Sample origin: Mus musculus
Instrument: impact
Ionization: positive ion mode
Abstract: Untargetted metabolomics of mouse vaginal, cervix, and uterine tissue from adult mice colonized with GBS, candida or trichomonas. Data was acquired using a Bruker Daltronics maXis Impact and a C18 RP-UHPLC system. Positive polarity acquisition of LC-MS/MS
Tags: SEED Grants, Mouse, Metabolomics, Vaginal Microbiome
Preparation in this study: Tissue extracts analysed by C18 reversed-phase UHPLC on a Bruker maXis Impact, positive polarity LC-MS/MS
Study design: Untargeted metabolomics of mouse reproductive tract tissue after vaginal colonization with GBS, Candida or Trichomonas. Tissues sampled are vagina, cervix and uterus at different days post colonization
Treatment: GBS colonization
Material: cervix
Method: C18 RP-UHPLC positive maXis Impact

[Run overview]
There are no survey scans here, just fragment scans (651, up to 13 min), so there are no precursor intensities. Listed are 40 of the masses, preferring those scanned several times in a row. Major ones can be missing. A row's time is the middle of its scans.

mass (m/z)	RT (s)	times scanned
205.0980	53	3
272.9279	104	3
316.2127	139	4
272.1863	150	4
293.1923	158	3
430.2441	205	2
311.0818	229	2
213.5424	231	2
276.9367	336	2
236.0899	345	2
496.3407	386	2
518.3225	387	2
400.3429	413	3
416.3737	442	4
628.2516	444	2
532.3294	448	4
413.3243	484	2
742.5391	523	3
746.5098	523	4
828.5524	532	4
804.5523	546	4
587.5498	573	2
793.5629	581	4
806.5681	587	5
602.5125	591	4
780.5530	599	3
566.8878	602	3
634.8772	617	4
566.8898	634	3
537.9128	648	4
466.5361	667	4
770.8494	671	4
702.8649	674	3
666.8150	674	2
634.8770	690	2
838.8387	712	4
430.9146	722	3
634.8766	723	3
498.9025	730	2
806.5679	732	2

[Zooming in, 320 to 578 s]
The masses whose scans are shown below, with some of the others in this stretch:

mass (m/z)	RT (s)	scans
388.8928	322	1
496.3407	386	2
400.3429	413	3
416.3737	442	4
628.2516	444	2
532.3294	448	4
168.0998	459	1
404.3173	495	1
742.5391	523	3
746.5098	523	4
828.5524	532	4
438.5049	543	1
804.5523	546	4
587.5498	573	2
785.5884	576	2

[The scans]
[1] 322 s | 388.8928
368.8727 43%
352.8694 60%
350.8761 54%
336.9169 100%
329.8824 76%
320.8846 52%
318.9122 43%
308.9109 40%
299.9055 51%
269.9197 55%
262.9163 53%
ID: Reads as inorganic or metal-containing ion.

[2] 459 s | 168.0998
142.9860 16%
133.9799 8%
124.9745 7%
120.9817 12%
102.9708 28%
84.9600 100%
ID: Reads as inorganic or metal-containing ion.

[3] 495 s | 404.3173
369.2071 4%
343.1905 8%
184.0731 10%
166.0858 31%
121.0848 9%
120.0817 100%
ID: [M+H]+ of C25H41NO3; probably Phe-C16:0, CCCCCCCCCCCCCCCC(=O)NC(Cc1ccccc1)C(=O)O or a near isomer. Likely class: Carboxylic acids and derivatives. This scan alone may not settle the call.
Peaks:
  120.0817 C8H10N+

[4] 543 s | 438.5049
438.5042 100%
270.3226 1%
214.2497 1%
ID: Ion formula probably C30H64N+.

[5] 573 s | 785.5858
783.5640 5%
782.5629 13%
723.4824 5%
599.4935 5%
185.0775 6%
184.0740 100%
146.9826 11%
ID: Ion formula probably C43H82N2O8P+. This ion alone may not settle the call.
Peaks:
  184.0740 C5H15NO4P+

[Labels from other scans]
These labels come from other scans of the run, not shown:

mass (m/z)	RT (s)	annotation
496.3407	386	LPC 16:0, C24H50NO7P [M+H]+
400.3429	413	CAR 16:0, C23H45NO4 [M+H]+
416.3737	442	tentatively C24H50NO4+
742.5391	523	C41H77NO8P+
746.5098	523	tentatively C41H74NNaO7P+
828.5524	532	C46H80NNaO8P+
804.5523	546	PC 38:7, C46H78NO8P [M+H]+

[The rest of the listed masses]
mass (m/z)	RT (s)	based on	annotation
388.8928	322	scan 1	probably an inorganic or metal-containing ion
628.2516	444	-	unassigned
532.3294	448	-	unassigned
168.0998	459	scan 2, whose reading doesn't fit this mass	unassigned
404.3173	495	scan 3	likely Phe-C16:0 or an isomer, C25H41NO3 [M+H]+
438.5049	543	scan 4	tentatively C30H64N+
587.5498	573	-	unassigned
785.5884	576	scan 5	tentatively C43H82N2O8P+